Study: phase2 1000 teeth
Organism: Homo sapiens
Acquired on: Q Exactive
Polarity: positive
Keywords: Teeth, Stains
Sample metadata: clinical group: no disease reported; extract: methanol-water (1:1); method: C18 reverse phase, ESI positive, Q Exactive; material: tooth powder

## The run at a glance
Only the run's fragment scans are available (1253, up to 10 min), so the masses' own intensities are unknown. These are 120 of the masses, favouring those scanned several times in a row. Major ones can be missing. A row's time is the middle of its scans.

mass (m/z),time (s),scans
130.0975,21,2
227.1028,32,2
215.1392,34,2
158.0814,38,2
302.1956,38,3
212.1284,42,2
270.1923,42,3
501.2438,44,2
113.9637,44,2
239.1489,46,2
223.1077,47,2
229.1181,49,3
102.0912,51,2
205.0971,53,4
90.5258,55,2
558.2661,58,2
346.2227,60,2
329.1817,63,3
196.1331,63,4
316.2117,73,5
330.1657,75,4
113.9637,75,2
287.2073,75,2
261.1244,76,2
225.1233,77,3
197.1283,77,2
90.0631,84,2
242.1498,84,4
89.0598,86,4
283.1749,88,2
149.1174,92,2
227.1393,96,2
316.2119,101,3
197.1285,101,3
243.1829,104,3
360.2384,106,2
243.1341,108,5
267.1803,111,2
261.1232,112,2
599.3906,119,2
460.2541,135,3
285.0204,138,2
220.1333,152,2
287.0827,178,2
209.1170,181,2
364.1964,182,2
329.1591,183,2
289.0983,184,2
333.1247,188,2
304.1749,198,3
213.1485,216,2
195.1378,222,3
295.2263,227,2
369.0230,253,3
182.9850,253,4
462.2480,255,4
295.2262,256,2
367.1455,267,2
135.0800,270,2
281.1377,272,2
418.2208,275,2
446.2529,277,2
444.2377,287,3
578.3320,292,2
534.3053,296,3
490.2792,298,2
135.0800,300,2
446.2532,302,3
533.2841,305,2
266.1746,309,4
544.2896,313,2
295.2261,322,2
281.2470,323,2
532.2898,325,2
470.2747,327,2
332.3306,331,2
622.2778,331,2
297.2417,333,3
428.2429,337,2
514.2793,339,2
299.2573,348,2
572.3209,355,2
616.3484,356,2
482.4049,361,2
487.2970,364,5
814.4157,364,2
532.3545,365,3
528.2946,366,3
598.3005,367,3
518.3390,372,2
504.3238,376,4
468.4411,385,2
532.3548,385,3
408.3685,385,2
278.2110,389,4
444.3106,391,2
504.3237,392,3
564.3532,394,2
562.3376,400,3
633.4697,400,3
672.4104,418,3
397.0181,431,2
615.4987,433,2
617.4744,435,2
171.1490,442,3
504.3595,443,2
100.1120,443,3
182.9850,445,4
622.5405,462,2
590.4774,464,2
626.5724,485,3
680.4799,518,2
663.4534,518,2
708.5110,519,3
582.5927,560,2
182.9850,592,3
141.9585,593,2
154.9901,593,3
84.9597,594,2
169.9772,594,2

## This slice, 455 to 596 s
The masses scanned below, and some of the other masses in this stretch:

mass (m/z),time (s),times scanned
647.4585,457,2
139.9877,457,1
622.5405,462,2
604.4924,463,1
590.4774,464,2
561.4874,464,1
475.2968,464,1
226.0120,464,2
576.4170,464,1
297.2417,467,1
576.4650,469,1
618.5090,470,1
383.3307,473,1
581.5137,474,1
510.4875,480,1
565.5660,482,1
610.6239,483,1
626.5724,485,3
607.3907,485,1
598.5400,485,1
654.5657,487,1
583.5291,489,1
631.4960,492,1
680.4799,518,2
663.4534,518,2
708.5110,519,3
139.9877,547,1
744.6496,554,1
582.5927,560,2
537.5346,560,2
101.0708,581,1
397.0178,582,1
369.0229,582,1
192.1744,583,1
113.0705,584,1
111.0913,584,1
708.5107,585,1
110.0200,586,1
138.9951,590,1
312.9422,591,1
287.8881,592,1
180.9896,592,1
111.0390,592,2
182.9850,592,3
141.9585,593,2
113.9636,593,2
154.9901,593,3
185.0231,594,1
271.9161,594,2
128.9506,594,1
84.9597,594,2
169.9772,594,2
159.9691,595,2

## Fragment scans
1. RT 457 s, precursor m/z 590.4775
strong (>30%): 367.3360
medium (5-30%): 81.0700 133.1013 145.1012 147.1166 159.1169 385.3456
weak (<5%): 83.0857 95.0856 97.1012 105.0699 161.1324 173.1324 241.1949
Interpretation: Ion formula probably C34H65NNaO5+. This ion alone may not settle the call.

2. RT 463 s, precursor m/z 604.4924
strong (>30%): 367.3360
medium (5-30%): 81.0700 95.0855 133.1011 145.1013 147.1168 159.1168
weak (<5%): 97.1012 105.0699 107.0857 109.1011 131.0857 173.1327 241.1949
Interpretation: Ion formula probably C37H66NO5+.
Fragment ions:
81.0700 C6H9+
95.0855 C7H11+
105.0699 C8H9+
133.1011 C10H13+
145.1013 C11H13+
147.1168 C11H15+
159.1168 C12H15+
367.3360 C27H43+

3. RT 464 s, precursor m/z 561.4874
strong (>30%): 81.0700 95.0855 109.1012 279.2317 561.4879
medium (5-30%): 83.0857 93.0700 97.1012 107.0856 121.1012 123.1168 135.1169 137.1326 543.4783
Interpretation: Composition C36H65O4+; not identified further.
Fragment ions:
81.0700 C6H9+
83.0857 C6H11+
93.0700 C7H9+
95.0855 C7H11+
97.1012 C7H13+
107.0856 C8H11+
109.1012 C8H13+
121.1012 C9H13+
123.1168 C9H15+
135.1169 C10H15+
137.1326 C10H17+
279.2317 C18H31O2+
543.4783 C36H63O3+
561.4879 precursor

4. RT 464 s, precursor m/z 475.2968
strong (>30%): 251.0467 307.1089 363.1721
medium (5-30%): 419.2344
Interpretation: C28H44O4P+; most likely C28H43O4P as [M+H]+. No structure assigned.
Fragment ions:
251.0467 C12H12O4P+
307.1089 C16H20O4P+
363.1721 C20H28O4P+
419.2344 C24H36O4P+
Chance of each structure for C28H43O4P [M+H]+:
0.36 bis(2,4-ditert-butylphenyl) hydrogen phosphate, CC(C)(C)c1ccc(OP(=O)(O)Oc2ccc(C(C)(C)C)cc2C(C)(C)C)c(C(C)(C)C)c1
0.64 none of these

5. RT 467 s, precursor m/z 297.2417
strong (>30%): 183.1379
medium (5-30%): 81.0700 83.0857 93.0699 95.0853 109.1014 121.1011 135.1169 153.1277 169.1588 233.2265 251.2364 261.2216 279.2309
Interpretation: Composition C18H33O3+; not identified further.
Fragment ions:
81.0700 C6H9+
83.0857 C6H11+
93.0699 C7H9+
95.0853 C7H11+
109.1014 C8H13+
121.1011 C9H13+
135.1169 C10H15+
153.1277 C10H17O+
169.1588 C11H21O+
183.1379 C11H19O2+
233.2265 C17H29+
251.2364 C17H31O+
261.2216 C18H29O+
279.2309 C18H31O2+

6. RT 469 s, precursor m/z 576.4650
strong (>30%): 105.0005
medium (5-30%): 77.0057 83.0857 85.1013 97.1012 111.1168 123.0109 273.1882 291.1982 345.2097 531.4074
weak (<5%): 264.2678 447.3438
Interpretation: Composition C32H66NO5S+; not identified further.
Fragment ions:
77.0057 C2H5OS+
83.0857 C6H11+
85.1013 C6H13+
97.1012 C7H13+
105.0005 C3H5O2S+
111.1168 C8H15+
123.0109 C3H7O3S+
273.1882 C15H29O2S+
291.1982 C15H31O3S+
531.4074 C30H59O5S+

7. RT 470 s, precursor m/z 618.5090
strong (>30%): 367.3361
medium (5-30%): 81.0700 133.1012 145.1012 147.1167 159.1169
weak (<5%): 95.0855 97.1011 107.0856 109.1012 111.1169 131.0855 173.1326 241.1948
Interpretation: Ion formula probably C38H68NO5+.
Fragment ions:
81.0700 C6H9+
95.0855 C7H11+
133.1012 C10H13+
145.1012 C11H13+
147.1167 C11H15+
159.1169 C12H15+
173.1326 C13H17+
367.3361 C27H43+

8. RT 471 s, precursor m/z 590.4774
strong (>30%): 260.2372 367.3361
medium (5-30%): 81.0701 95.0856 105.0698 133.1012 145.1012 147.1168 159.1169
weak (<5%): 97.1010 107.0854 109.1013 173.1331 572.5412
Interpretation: Formula candidates: C36H64NO5+ 0.88. The first would be C36H60O5 as [M+NH4]+. Under C36H64NO5+: assigned product ions: 367.3361 C27H43+, 260.2372 C18H30N+, 173.1331 C13H17+, 159.1169 C12H15+, 147.1168 C11H15+, 145.1012 C11H13+, 133.1012 C10H13+, 105.0698 C8H9+, 95.0856 C7H11+, 81.0701 C6H9+. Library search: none.

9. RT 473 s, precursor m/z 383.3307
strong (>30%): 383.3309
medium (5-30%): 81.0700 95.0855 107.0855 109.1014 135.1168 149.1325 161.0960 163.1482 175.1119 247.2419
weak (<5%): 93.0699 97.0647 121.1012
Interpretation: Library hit: Cholest-4,6-Dien-3-One; C27H42O; [M+H]+; CC(C)CCCC(C)C1CCC2C3C=CC4=CC(=O)CCC4(C)C3CCC12C. The spectrum does not separate it from CC(C)CCCC(C)C1CCC2C3=CC=C4CC(=O)CCC4(C)C3CCC21C.
Fragment ions:
81.0700 C6H9+
93.0699 C7H9+
95.0855 C7H11+
97.0647 C6H9O+
107.0855 C8H11+
109.1014 C8H13+
121.1012 C9H13+
135.1168 C10H15+
149.1325 C11H17+
161.0960 C11H13O+
163.1482 C12H19+
175.1119 C12H15O+
247.2419 C18H31+
383.3309 precursor

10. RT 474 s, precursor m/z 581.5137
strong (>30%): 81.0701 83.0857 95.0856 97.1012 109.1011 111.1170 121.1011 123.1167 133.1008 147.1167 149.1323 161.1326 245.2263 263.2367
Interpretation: Ion formula probably C36H69O5+.
Fragment ions:
81.0701 C6H9+
83.0857 C6H11+
95.0856 C7H11+
97.1012 C7H13+
109.1011 C8H13+
111.1170 C8H15+
121.1011 C9H13+
123.1167 C9H15+
133.1008 C10H13+
147.1167 C11H15+
149.1323 C11H17+
161.1326 C12H17+
245.2263 C18H29+
263.2367 C18H31O+

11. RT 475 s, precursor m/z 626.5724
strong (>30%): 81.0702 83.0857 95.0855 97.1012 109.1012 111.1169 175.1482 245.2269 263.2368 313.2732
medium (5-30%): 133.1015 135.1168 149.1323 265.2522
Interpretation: C38H76NO5+; most likely C38H72O5 as [M+NH4]+. No structure assigned.
Fragment ions:
81.0702 C6H9+
83.0857 C6H11+
95.0855 C7H11+
97.1012 C7H13+
109.1012 C8H13+
111.1169 C8H15+
133.1015 C10H13+
135.1168 C10H15+
149.1323 C11H17+
175.1482 C13H19+
245.2269 C18H29+
263.2368 C18H31O+
265.2522 C18H33O+
313.2732 C19H37O3+

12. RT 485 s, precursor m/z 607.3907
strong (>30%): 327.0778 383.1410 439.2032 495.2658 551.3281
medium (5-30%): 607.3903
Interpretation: C38H56O4P+; most likely C38H55O4P as [M+H]+. No structure assigned.
Fragment ions:
327.0778 C18H16O4P+
383.1410 C22H24O4P+
439.2032 C26H32O4P+
495.2658 C30H40O4P+
551.3281 C34H48O4P+
607.3903 precursor
Chance of each structure for C38H55O4P [M+H]+:
0.15 CC(C)(C)c1ccc(OP(=O)(Oc2ccc(C(C)(C)C)cc2C(C)(C)C)Oc2ccc(C(C)(C)C)cc2C(C)(C)C)cc1 (in silico)
0.14 (2-tert-butylphenyl) bis(2,4-ditert-butylphenyl) phosphate, CC(C)(C)c1ccc(OP(=O)(Oc2ccccc2C(C)(C)C)Oc2ccc(C(C)(C)C)cc2C(C)(C)C)c(C(C)(C)C)c1
0.71 none of these

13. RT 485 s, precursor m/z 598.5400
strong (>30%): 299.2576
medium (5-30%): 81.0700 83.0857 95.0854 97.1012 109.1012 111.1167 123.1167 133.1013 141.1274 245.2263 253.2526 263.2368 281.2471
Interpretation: C36H72NO5+; most likely C36H68O5 as [M+NH4]+. No structure assigned.
Fragment ions:
81.0700 C6H9+
83.0857 C6H11+
95.0854 C7H11+
97.1012 C7H13+
109.1012 C8H13+
111.1167 C8H15+
123.1167 C9H15+
133.1013 C10H13+
141.1274 C9H17O+
245.2263 C18H29+
253.2526 C17H33O+
263.2368 C18H31O+
281.2471 C18H33O2+
299.2576 C18H35O3+

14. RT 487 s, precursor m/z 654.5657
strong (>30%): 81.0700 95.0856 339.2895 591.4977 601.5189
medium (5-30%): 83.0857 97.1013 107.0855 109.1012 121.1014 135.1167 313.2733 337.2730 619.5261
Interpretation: C39H76NO6+; most likely C39H72O6 as [M+NH4]+. No structure assigned.
Fragment ions:
81.0700 C6H9+
83.0857 C6H11+
95.0856 C7H11+
97.1013 C7H13+
107.0855 C8H11+
109.1012 C8H13+
121.1014 C9H13+
135.1167 C10H15+
313.2733 C19H37O3+
337.2730 C21H37O3+
339.2895 C21H39O3+
591.4977 C37H67O5+
601.5189 C39H69O4+

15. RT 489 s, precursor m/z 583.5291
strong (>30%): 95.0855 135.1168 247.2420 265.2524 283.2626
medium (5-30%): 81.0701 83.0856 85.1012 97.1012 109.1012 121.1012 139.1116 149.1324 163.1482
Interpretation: C36H71O5+; most likely C36H70O5 as [M+H]+. No structure assigned.
Fragment ions:
81.0701 C6H9+
83.0856 C6H11+
85.1012 C6H13+
95.0855 C7H11+
97.1012 C7H13+
109.1012 C8H13+
121.1012 C9H13+
135.1168 C10H15+
139.1116 C9H15O+
149.1324 C11H17+
163.1482 C12H19+
247.2420 C18H31+
265.2524 C18H33O+
283.2626 C18H35O2+
Chance of each structure for C36H70O5 [M+H]+:
0.17 12-(12-hydroxyoctadecanoyloxy)octadecanoic acid, CCCCCCC(O)CCCCCCCCCCC(=O)OC(CCCCCC)CCCCCCCCCCC(=O)O
0.05 12-(7-hydroxyoctadecanoyloxy)octadecanoic acid, CCCCCCCCCCCC(O)CCCCCC(=O)OC(CCCCCC)CCCCCCCCCCC(=O)O
0.03 8-hydroxyoctadecanoyl 8-hydroxyoctadecanoate, CCCCCCCCCCC(O)CCCCCCC(=O)OC(=O)CCCCCCC(O)CCCCCCCCCC
0.75 none of these

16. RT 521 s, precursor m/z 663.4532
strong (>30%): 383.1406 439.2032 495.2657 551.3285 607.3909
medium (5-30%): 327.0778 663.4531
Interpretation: [M+H]+ of Tris(2,4-di-tert-butylphenyl)phosphate (C42H63O4P); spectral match. O(c1ccc(C(C)(C)C)cc1C(C)(C)C)P(=O)(Oc1ccc(C(C)(C)C)cc1C(C)(C)C)Oc1ccc(C(C)(C)C)cc1C(C)(C)C.
Fragment ions:
383.1406 C22H24O4P+
439.2032 C26H32O4P+
495.2657 C30H40O4P+
551.3285 C34H48O4P+
607.3909 C38H56O4P+
663.4531 precursor

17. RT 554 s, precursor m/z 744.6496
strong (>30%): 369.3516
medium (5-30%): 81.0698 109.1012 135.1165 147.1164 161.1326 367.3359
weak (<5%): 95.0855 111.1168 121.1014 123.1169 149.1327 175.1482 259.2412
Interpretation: Ion formula probably C47H86NO5+. This ion alone may not settle the call.
Fragment ions:
81.0698 C6H9+
95.0855 C7H11+
109.1012 C8H13+
135.1165 C10H15+
147.1164 C11H15+
161.1326 C12H17+
175.1482 C13H19+
367.3359 C27H43+
369.3516 C27H45+

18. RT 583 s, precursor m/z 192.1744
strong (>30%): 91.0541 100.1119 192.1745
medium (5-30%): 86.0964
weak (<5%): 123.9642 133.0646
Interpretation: Composition C13H22N+; not identified further. Likely class: Benzene and substituted derivatives.
Fragment ions:
86.0964 C5H12N+
91.0541 C7H7+
100.1119 C6H14N+
192.1745 precursor

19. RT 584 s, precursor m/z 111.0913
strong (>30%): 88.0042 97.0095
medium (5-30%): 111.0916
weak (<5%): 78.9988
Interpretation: Ion formula probably C6H11N2+. Much of the strong signal is not assigned to this ion.

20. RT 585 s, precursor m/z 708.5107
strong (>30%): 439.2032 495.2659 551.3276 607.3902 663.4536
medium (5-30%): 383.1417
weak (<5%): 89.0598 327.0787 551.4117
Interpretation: Mass differences fit C2H7N to 663.4536. Formula candidates: C44H71NO4P+ 0.13. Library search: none.

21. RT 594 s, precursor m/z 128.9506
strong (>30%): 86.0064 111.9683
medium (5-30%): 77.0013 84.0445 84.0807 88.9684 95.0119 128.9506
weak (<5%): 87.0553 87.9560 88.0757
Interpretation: No confident formula. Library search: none.

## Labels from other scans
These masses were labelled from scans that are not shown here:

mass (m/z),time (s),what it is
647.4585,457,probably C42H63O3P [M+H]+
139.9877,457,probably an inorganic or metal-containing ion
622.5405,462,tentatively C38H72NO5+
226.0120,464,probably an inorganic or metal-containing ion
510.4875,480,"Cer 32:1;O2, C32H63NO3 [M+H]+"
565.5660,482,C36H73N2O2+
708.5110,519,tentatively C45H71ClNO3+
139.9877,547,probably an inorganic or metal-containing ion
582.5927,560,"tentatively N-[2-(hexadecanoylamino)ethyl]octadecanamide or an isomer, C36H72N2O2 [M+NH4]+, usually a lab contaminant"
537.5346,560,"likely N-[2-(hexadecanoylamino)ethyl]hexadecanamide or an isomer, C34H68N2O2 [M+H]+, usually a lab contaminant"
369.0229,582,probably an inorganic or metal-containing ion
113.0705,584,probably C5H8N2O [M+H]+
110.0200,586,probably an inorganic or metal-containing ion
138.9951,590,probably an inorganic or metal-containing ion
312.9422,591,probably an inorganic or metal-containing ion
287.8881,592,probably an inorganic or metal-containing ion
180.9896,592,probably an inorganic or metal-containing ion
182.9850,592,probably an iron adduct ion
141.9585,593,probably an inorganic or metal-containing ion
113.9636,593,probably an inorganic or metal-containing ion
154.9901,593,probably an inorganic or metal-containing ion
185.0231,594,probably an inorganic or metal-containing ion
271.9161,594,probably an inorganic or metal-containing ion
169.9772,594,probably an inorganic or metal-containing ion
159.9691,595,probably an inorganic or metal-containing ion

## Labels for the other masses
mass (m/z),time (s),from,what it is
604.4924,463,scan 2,tentatively C37H66NO5+
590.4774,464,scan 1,tentatively C34H65NNaO5+
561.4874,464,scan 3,C36H65O4+
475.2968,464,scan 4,probably C28H43O4P [M+H]+
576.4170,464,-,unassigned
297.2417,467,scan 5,C18H33O3+
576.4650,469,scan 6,C32H66NO5S+
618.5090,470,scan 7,tentatively C38H68NO5+
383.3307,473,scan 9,"putatively Cholest-4,6-Dien-3-One or an isomer, C27H42O [M+H]+"
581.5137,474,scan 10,tentatively C36H69O5+
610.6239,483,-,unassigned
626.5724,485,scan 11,probably C38H72O5 [M+NH4]+
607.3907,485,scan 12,probably C38H55O4P [M+H]+
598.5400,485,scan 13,probably C36H68O5 [M+NH4]+
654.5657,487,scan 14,probably C39H72O6 [M+NH4]+
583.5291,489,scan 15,probably C36H70O5 [M+H]+
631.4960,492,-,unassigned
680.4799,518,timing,"probably [M+NH4]+ of the molecule that gives 663.4534 (putatively Tris(2,4-di-tert-butylphenyl)phosphate), usually a lab contaminant"
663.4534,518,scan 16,"putatively Tris(2,4-di-tert-butylphenyl)phosphate, C42H63O4P [M+H]+, usually a lab contaminant"
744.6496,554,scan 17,tentatively C47H86NO5+
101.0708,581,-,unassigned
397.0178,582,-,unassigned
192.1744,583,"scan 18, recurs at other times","C13H22N+ (perhaps background, or a peak's tail)"
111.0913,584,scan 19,tentatively C6H11N2+ (the spectrum may be mixed)
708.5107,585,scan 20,unassigned
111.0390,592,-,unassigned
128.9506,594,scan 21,unassigned
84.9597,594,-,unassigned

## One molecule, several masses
- At 518 s, 2 masses probably come from one molecule, putatively Tris(2,4-di-tert-butylphenyl)phosphate (C42H63O4P), usually a lab contaminant: 663.4534 [M+H]+ and 680.4799 [M+NH4]+.